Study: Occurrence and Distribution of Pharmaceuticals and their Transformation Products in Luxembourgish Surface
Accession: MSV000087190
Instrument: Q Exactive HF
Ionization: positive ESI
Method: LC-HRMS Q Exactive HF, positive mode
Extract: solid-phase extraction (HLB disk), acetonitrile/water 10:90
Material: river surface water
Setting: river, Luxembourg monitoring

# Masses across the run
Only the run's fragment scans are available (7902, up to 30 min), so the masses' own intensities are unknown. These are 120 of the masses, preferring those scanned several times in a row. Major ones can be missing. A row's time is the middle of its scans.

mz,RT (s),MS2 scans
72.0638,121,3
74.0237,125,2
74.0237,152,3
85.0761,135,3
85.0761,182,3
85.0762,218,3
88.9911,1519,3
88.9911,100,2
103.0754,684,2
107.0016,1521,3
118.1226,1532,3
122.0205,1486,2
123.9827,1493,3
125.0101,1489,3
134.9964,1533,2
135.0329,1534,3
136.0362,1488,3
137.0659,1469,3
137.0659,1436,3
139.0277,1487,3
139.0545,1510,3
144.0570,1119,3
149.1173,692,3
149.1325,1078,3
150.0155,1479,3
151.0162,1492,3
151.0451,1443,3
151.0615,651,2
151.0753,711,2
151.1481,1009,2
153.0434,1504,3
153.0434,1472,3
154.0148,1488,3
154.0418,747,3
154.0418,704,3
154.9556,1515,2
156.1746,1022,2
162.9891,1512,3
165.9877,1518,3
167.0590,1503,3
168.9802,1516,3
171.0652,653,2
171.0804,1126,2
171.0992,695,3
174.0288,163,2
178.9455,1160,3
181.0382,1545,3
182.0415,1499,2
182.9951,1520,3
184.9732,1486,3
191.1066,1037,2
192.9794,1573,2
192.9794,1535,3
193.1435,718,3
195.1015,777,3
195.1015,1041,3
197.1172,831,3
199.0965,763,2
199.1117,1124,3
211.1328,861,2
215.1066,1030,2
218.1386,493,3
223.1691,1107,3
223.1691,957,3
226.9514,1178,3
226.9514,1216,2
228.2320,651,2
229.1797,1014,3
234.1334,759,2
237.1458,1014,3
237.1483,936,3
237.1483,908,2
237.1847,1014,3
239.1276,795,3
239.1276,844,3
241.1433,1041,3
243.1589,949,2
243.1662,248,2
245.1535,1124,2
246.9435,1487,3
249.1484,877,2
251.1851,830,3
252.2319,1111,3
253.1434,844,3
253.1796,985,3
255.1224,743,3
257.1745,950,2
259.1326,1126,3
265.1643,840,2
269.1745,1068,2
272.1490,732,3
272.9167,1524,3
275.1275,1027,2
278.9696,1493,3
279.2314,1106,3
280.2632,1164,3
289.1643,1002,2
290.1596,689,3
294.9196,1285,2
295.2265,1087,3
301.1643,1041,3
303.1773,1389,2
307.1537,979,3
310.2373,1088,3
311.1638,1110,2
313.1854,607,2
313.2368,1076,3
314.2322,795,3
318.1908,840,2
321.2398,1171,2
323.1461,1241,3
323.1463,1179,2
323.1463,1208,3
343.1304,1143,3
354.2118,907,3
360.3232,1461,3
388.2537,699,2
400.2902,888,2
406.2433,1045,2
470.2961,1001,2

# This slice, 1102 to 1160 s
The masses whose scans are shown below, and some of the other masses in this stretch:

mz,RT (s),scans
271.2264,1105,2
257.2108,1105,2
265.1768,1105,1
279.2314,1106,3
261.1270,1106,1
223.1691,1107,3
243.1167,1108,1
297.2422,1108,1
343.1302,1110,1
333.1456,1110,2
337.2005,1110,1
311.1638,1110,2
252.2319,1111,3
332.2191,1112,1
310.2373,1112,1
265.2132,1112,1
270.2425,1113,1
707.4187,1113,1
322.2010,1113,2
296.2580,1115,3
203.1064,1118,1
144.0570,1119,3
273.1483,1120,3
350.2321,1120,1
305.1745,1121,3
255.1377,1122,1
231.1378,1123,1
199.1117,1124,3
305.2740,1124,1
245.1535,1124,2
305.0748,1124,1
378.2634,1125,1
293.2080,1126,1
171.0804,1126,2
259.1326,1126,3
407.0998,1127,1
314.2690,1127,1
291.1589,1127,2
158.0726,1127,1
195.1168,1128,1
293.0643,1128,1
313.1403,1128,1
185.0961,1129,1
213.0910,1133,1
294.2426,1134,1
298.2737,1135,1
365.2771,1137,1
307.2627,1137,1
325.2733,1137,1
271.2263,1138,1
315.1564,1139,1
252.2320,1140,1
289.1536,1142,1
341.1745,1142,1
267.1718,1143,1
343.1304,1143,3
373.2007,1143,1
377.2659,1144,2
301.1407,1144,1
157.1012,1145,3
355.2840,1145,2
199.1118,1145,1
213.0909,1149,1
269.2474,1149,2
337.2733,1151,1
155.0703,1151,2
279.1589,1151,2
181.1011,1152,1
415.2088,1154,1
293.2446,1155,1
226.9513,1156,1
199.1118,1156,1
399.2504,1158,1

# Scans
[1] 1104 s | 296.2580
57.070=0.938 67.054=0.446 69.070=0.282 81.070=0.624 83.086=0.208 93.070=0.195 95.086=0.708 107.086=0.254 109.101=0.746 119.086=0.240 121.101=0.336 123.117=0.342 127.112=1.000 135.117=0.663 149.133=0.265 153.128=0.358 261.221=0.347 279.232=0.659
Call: Composition C18H34NO2+; not identified further. (p = 0.99).
Peak assignments: 279.232 C18H31O2+ loss of NH3; 261.221 C18H29O+ loss of H2O + NH3; 153.128 C10H17O+; 149.133 C11H17+; 135.117 C10H15+; 127.112 C8H15O+; 123.117 C9H15+; 121.101 C9H13+; 119.086 C9H11+; 109.101 C8H13+; 107.086 C8H11+; 95.086 C7H11+; 93.070 C7H9+; 83.086 C6H11+; 81.070 C6H9+; 69.070 C5H9+; 67.054 C5H7+; 57.070 C4H9+

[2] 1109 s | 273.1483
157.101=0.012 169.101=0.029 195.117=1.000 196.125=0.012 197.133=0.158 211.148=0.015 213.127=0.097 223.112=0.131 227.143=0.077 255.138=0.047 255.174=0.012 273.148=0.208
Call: Composition C17H21O3+; not identified further. (p = 1.00).
Peak assignments: 273.148 C17H21O3+ (precursor); 255.138 C17H19O2+ loss of H2O; 227.143 C16H19O+ loss of CH2O2; 223.112 C16H15O+; 213.127 C15H17O+ loss of C2H4O2; 197.133 C15H17+ loss of C2H4O3; 195.117 C15H15+ loss of C2H6O3

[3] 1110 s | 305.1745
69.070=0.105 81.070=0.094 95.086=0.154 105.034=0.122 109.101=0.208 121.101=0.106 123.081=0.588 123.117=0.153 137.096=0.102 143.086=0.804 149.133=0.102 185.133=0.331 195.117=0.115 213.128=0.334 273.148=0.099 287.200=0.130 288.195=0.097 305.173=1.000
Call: Composition C18H25O4+; not identified further. (p = 1.00).
Peak assignments: 305.173 C18H25O4+ (precursor); 273.148 C17H21O3+ loss of CH4O; 213.128 C15H17O+ loss of C3H8O3; 195.117 C15H15+; 185.133 C14H17+; 149.133 C11H17+; 143.086 C11H11+; 137.096 C9H13O+; 123.117 C9H15+; 123.081 C8H11O+; 121.101 C9H13+; 109.101 C8H13+; 105.034 C7H5O+; 95.086 C7H11+; 81.070 C6H9+; 69.070 C5H9+

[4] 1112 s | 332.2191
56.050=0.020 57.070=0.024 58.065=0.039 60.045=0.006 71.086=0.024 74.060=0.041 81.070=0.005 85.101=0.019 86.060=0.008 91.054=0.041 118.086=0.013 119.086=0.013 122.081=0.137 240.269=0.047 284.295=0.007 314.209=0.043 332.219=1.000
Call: Composition C18H31NNaO3+; not identified further. This ion alone may not settle the call. (p = 0.94).
Peak assignments: 332.219 C18H31NNaO3+ (precursor); 314.209 C18H29NNaO2+ loss of H2O; 122.081 C4H12NO3+; 119.086 C9H11+; 118.086 C5H12NO2+; 91.054 C7H7+; 86.060 C4H8NO+; 85.101 C6H13+; 74.060 C3H8NO+; 71.086 C5H11+; 60.045 C2H6NO+; 58.065 C3H8N+; 57.070 C4H9+; 56.050 C3H6N+

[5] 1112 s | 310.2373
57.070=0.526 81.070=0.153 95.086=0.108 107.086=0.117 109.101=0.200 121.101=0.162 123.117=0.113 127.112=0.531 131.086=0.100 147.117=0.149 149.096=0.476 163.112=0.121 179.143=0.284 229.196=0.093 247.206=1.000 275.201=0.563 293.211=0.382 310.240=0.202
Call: Composition C18H32NO3+; not identified further. (p = 0.96).
Peak assignments: 310.240 C18H32NO3+ (precursor); 293.211 C18H29O3+ loss of NH3; 275.201 C18H27O2+ loss of H2O + NH3; 247.206 C17H27O+ loss of CH5NO2; 229.196 C17H25+; 179.143 C12H19O+; 163.112 C11H15O+; 149.096 C10H13O+; 147.117 C11H15+; 131.086 C10H11+; 127.112 C8H15O+; 123.117 C9H15+; 121.101 C9H13+; 109.101 C8H13+; 107.086 C8H11+; 95.086 C7H11+; 81.070 C6H9+; 57.070 C4H9+

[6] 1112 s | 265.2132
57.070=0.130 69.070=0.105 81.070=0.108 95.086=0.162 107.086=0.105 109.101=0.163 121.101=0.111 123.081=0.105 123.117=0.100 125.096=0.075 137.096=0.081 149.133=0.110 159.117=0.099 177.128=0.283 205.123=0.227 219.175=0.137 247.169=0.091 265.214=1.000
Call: Small ions: 69.070 C5H9+, 57.070 C4H9+.

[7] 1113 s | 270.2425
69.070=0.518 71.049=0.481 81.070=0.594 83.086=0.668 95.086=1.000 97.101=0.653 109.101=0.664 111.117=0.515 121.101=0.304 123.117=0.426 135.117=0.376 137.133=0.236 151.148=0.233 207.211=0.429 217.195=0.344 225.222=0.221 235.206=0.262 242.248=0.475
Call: Composition C16H32NO2+; not identified further. (p = 0.99).
Peak assignments: 242.248 C15H32NO+ loss of CO; 235.206 C16H27O+ loss of H2O + NH3; 225.222 C15H29O+ loss of CH3NO; 217.195 C16H25+ loss of 2 H2O + NH3; 207.211 C15H27+ loss of CH5NO2; 151.148 C11H19+; 137.133 C10H17+; 135.117 C10H15+; 123.117 C9H15+; 121.101 C9H13+; 111.117 C8H15+; 109.101 C8H13+; 97.101 C7H13+; 95.086 C7H11+; 83.086 C6H11+; 81.070 C6H9+; 71.049 C4H7O+; 69.070 C5H9+

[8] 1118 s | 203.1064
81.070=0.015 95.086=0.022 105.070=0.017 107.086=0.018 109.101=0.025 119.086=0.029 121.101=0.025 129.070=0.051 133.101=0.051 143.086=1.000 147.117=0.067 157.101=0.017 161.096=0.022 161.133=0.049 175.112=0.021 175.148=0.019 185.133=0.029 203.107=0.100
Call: Composition C13H15O2+; not identified further. (p = 0.99).
Peak assignments: 203.107 C13H15O2+ (precursor); 147.117 C11H15+ loss of C2O2; 143.086 C11H11+ loss of C2H4O2; 133.101 C10H13+ loss of C3H2O2; 129.070 C10H9+ loss of C3H6O2

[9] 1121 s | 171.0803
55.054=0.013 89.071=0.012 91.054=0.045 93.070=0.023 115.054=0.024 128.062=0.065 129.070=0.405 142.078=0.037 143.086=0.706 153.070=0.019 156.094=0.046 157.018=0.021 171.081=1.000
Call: Composition C12H11O+; not identified further. (p = 1.00).
Peak assignments: 171.081 C12H11O+ (precursor); 143.086 C11H11+ loss of CO; 129.070 C10H9+ loss of C2H2O; 91.054 C7H7+ loss of C5H4O

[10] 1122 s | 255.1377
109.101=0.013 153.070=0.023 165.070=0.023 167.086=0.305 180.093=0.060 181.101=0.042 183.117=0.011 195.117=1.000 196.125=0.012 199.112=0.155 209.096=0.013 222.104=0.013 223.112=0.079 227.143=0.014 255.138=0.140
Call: Composition C17H19O2+; not identified further. (p = 0.99).
Peak assignments: 255.138 C17H19O2+ (precursor); 223.112 C16H15O+ loss of CH4O; 199.112 C14H15O+ loss of C3H4O; 195.117 C15H15+ loss of C2H4O2; 181.101 C14H13+ loss of C3H6O2; 167.086 C13H11+ loss of C4H8O2

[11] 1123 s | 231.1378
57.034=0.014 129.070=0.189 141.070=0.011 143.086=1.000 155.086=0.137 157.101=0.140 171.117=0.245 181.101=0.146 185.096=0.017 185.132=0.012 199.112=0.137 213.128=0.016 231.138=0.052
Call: Composition C15H19O2+; not identified further. (p = 0.99).
Peak assignments: 231.138 C15H19O2+ (precursor); 199.112 C14H15O+ loss of CH4O; 181.101 C14H13+; 171.117 C13H15+ loss of C2H4O2; 157.101 C12H13+ loss of C3H6O2; 155.086 C12H11+ loss of C3H8O2; 143.086 C11H11+ loss of C4H8O2; 129.070 C10H9+

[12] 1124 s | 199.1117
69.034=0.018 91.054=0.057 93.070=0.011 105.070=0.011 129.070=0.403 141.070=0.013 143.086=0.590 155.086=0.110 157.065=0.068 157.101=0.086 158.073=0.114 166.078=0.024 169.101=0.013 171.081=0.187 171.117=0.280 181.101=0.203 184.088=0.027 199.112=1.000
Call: Composition C14H15O+; not identified further. (p = 1.00).
Peak assignments: 199.112 C14H15O+ (precursor); 181.101 C14H13+ loss of H2O; 171.117 C13H15+ loss of CO; 171.081 C12H11O+ loss of C2H4; 158.073 C11H10O+•; 157.101 C12H13+ loss of C2H2O; 157.065 C11H9O+ loss of C3H6; 155.086 C12H11+ loss of C2H4O; 143.086 C11H11+ loss of C3H4O; 129.070 C10H9+ loss of C4H6O; 91.054 C7H7+

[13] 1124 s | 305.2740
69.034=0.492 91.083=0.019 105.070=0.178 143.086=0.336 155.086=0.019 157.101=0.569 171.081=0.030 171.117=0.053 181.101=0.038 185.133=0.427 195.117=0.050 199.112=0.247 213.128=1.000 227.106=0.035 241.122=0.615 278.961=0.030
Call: Small ions: 105.070 C8H9+, 69.034 C4H5O+.

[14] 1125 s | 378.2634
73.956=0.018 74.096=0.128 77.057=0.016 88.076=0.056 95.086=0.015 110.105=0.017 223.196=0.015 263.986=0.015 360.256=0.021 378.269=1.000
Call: Tentative formulas, best first: C22H36NO4+, score 0.88. Under C22H36NO4+: fragment formulas: 95.086 C7H11+, 88.076 C4H10NO+, 74.096 C4H12N+.

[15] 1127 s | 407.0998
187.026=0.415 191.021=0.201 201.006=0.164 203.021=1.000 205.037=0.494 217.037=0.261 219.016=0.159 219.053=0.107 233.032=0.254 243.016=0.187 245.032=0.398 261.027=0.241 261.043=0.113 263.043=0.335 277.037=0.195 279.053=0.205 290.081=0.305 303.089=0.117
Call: Tentative formulas, best first: C19H20ClN2O6+, score 0.17. Precursor loses C6H10O4 to 261.043.

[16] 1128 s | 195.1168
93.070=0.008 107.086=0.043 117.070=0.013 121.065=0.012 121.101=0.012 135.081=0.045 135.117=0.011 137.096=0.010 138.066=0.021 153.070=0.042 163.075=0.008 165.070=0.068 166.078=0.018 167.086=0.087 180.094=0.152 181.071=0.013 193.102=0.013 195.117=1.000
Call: Composition C15H15+; not identified further. (p = 0.95).
Peak assignments: 195.117 C15H15+ (precursor); 180.094 C14H12+•; 167.086 C13H11+ loss of C2H4; 166.078 C13H10+•; 165.070 C13H9+ loss of C2H6; 153.070 C12H9+ loss of C3H6; 117.070 C9H9+ loss of C6H6; 107.086 C8H11+ loss of C7H4; 93.070 C7H9+

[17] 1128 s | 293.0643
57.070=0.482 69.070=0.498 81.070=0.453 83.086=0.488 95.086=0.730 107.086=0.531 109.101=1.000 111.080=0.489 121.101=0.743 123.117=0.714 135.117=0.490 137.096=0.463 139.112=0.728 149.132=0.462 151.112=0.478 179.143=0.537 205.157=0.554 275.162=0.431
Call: Ion formula probably C14H13O7+. The call may need more than this one scan.

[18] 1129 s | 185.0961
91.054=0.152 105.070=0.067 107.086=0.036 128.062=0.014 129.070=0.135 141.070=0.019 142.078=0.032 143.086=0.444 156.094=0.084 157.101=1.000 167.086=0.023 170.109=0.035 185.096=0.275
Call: Composition C13H13O+; not identified further. (p = 0.99).
Peak assignments: 185.096 C13H13O+ (precursor); 157.101 C12H13+ loss of CO; 143.086 C11H11+ loss of C2H2O; 129.070 C10H9+ loss of C3H4O; 105.070 C8H9+ loss of C5H4O; 91.054 C7H7+ loss of C6H6O

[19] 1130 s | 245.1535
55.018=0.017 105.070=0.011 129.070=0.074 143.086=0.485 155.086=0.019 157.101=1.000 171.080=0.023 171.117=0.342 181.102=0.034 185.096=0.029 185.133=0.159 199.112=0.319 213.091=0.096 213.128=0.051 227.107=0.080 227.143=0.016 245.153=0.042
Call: Composition C16H21O2+; not identified further. (p = 1.00).
Peak assignments: 245.153 C16H21O2+ (precursor); 213.128 C15H17O+ loss of CH4O; 199.112 C14H15O+ loss of C2H6O; 185.133 C14H17+ loss of C2H4O2; 171.117 C13H15+ loss of C3H6O2; 157.101 C12H13+ loss of C4H8O2; 143.086 C11H11+; 129.070 C10H9+

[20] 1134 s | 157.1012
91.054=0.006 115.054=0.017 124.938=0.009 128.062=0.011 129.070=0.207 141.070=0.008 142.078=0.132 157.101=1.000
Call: Composition C12H13+; not identified further. (p = 1.00).
Peak assignments: 157.101 C12H13+ (precursor); 142.078 C11H10+•; 129.070 C10H9+ loss of C2H4; 115.054 C9H7+ loss of C3H6

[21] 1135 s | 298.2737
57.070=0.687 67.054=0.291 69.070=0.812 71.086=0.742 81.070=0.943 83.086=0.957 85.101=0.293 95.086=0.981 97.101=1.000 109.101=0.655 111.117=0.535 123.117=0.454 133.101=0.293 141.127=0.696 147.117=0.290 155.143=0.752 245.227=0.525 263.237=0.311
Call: Composition C18H36NO2+; not identified further. (p = 1.00).
Peak assignments: 263.237 C18H31O+ loss of H2O + NH3; 245.227 C18H29+ loss of 2 H2O + NH3; 155.143 C10H19O+; 147.117 C11H15+; 141.127 C9H17O+; 133.101 C10H13+; 123.117 C9H15+; 111.117 C8H15+; 109.101 C8H13+; 97.101 C7H13+; 95.086 C7H11+; 85.101 C6H13+; 83.086 C6H11+; 81.070 C6H9+; 71.086 C5H11+; 69.070 C5H9+; 67.054 C5H7+; 57.070 C4H9+

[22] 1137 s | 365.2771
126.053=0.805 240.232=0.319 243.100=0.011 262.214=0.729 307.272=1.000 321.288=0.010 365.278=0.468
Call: [M+Na]+ of C19H38N2O3: Lauramidopropyl betaine, CCCCCCCCCCCC(=O)NCCC[N+](C)(C)CC(=O)[O-], or an isomer much like it. (p = 0.94).
Peak assignments: 365.278 C19H38N2NaO3+ (precursor); 307.272 C17H36N2NaO+ loss of C2H2O2; 262.214 C15H29NNaO+; 240.232 C15H30NO+; 126.053 C4H9NNaO2+

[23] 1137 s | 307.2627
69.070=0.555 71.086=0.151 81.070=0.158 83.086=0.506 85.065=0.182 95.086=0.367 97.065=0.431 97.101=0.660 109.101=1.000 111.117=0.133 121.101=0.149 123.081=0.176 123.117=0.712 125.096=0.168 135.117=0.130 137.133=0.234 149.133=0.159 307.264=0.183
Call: Composition C20H35O2+; not identified further. (p = 1.00).
Peak assignments: 307.264 C20H35O2+ (precursor); 149.133 C11H17+; 137.133 C10H17+; 135.117 C10H15+; 125.096 C8H13O+; 123.117 C9H15+; 123.081 C8H11O+; 121.101 C9H13+; 111.117 C8H15+; 109.101 C8H13+; 97.101 C7H13+; 97.065 C6H9O+; 95.086 C7H11+; 85.065 C5H9O+; 83.086 C6H11+; 81.070 C6H9+; 71.086 C5H11+; 69.070 C5H9+

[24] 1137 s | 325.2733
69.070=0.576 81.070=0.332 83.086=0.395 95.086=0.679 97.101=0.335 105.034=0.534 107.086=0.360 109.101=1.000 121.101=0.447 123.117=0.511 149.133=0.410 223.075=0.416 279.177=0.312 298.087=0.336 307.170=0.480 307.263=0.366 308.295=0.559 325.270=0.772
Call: Precursor loses H2O to 307.263. Small ions: 149.133 C11H17+, 123.117 C9H15+, 121.101 C9H13+, 109.101 C8H13+, 107.086 C8H11+, 97.101 C7H13+, 95.086 C7H11+, 83.086 C6H11+, 81.070 C6H9+, 69.070 C5H9+.

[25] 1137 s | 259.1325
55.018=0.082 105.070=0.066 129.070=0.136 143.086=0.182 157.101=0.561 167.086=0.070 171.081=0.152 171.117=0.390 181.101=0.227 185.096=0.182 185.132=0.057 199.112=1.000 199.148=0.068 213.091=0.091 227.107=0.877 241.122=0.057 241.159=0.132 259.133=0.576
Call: Composition C16H19O3+; not identified further. (p = 1.00).
Peak assignments: 259.133 C16H19O3+ (precursor); 241.122 C16H17O2+ loss of H2O; 227.107 C15H15O2+ loss of CH4O; 213.091 C14H13O2+ loss of C2H6O; 199.112 C14H15O+ loss of C2H4O2; 185.132 C14H17+ loss of C2H2O3; 185.096 C13H13O+ loss of C3H6O2; 181.101 C14H13+ loss of C2H6O3; 171.117 C13H15+ loss of C3H4O3; 171.081 C12H11O+ loss of C4H8O2; 167.086 C13H11+ loss of C3H8O3; 157.101 C12H13+; 143.086 C11H11+; 129.070 C10H9+; 105.070 C8H9+; 55.018 C3H3O+

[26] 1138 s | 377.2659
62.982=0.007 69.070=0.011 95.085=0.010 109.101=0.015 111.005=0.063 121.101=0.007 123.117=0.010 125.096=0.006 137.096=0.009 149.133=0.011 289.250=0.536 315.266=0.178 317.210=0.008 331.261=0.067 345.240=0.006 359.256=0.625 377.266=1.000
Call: C21H38NaO4+; most likely C21H38O4 as [M+Na]+. No structure assigned. (p = 0.98).
Peak assignments: 377.266 C21H38NaO4+ (precursor); 359.256 C21H36NaO3+ loss of H2O; 331.261 C20H36NaO2+ loss of CH2O2; 315.266 C20H36NaO+ loss of CH2O3; 289.250 C18H34NaO+ loss of C3H4O3; 111.005 C3H4NaO3+
Structure candidates for C21H38O4 [M+Na]+, most likely first: Rioprostil, CCCCC(C)(O)CC=CC1C(O)CC(=O)C1CCCCCCCO (12%); CCCCC(CC)CC(C)=CC1(CC)CC(CC)C(CC(=O)O)OO1 (6%); not listed (82%)

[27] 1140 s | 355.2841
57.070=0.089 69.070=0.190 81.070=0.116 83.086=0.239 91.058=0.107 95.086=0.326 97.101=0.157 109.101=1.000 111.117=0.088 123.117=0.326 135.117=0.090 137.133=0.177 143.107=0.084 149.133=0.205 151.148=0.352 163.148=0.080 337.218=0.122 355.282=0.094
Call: Elutes with scan 26, and the two masses fit one molecule, C21H38O4, as [M+Na]+ there and [M+H]+ here. So this ion is probably C21H39O4+.
Peak assignments: 355.282 C21H39O4+ (precursor); 163.148 C12H19+; 151.148 C11H19+; 149.133 C11H17+; 137.133 C10H17+; 135.117 C10H15+; 123.117 C9H15+; 111.117 C8H15+; 109.101 C8H13+; 97.101 C7H13+; 95.086 C7H11+; 83.086 C6H11+; 81.070 C6H9+; 69.070 C5H9+; 57.070 C4H9+

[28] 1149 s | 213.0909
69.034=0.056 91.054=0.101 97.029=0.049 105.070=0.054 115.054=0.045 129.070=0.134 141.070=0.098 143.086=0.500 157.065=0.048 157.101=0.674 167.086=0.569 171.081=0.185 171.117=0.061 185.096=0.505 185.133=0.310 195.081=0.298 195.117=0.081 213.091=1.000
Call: Composition C14H13O2+; not identified further. (p = 1.00).
Peak assignments: 213.091 C14H13O2+ (precursor); 195.081 C14H11O+ loss of H2O; 185.096 C13H13O+ loss of CO; 171.081 C12H11O+ loss of C2H2O; 167.086 C13H11+ loss of CH2O2; 157.101 C12H13+ loss of C2O2; 157.065 C11H9O+ loss of C3H4O; 143.086 C11H11+ loss of C3H2O2; 141.070 C11H9+ loss of C3H4O2; 129.070 C10H9+ loss of C4H4O2; 115.054 C9H7+ loss of C5H6O2; 105.070 C8H9+; 97.029 C5H5O2+; 91.054 C7H7+; 69.034 C4H5O+

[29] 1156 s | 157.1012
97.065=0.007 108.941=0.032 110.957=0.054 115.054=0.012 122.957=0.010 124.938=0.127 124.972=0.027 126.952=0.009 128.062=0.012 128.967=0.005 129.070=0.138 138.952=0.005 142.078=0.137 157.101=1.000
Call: Composition C12H13+; not identified further. (p = 1.00).
Peak assignments: 157.101 C12H13+ (precursor); 142.078 C11H10+•; 129.070 C10H9+ loss of C2H4; 115.054 C9H7+ loss of C3H6

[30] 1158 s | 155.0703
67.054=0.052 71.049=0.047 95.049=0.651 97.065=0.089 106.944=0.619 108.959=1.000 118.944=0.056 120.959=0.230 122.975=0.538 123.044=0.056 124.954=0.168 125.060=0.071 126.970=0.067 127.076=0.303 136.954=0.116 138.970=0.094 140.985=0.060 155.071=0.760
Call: Composition C8H11O3+; not identified further.

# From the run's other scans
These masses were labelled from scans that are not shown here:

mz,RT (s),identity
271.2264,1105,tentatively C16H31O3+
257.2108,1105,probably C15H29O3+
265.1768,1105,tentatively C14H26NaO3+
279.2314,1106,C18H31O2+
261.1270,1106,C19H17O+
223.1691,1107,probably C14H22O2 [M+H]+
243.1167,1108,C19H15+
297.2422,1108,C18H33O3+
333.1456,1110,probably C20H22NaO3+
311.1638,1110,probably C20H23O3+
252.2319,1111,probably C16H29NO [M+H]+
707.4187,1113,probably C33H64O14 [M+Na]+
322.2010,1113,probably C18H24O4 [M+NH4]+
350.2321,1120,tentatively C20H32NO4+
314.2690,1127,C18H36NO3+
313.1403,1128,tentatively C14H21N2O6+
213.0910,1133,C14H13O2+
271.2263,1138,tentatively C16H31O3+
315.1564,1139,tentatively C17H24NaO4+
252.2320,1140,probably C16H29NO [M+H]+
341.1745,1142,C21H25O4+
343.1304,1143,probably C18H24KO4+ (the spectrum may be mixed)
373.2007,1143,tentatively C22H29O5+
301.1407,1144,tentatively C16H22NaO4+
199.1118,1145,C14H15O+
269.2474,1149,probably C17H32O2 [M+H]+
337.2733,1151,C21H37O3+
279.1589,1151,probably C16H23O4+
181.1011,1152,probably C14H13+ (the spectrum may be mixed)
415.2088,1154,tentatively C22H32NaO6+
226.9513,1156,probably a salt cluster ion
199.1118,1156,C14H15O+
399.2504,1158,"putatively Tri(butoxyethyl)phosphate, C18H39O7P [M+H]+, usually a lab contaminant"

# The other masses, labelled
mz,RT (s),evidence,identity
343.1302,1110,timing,probably [M+K]+ of the molecule that gives 322.2010 (C18H24O4)
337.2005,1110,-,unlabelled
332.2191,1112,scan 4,probably C18H31NNaO3+
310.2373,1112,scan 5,C18H32NO3+
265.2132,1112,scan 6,unlabelled
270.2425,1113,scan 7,C16H32NO2+
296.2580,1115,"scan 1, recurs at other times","C18H34NO2+ (perhaps background, or a peak's tail)"
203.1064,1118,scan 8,C13H15O2+
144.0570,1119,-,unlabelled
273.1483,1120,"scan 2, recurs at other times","C17H21O3+ (perhaps background, or a peak's tail)"
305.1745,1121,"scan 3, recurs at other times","C18H25O4+ (perhaps background, or a peak's tail)"
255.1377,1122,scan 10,C17H19O2+
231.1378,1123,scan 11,C15H19O2+
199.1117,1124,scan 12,C14H15O+
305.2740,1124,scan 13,unlabelled
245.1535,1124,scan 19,C16H21O2+
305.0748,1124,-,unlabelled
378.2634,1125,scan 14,unlabelled
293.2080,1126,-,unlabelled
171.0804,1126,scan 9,C12H11O+
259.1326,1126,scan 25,C16H19O3+
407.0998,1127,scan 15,unlabelled
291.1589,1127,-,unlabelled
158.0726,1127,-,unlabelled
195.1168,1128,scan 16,C15H15+
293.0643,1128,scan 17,tentatively C14H13O7+
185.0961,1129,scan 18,C13H13O+
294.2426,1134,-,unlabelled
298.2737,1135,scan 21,C18H36NO2+
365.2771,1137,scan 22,"Lauramidopropyl betaine or an isomer, C19H38N2O3 [M+Na]+, usually a lab contaminant"
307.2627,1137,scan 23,C20H35O2+
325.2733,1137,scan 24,unlabelled
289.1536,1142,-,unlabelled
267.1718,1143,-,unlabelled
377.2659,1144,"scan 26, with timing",probably [M+Na]+ of the molecule that gives 355.2840 (C21H38O4)
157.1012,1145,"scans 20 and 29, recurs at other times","C12H13+ (perhaps background, or a peak's tail)"
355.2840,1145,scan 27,probably C21H38O4 [M+H]+
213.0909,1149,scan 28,C14H13O2+
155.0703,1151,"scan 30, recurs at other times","probably C8H11O3+ (perhaps background, or a peak's tail)"
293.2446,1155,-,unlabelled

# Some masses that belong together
- At 1113 s, 2 masses probably come from one molecule, C18H24O4: 322.2010 [M+NH4]+ and 343.1302 [M+K]+.
- At 1145 s, 2 masses probably come from one molecule, C21H38O4: 355.2840 [M+H]+ and 377.2659 [M+Na]+.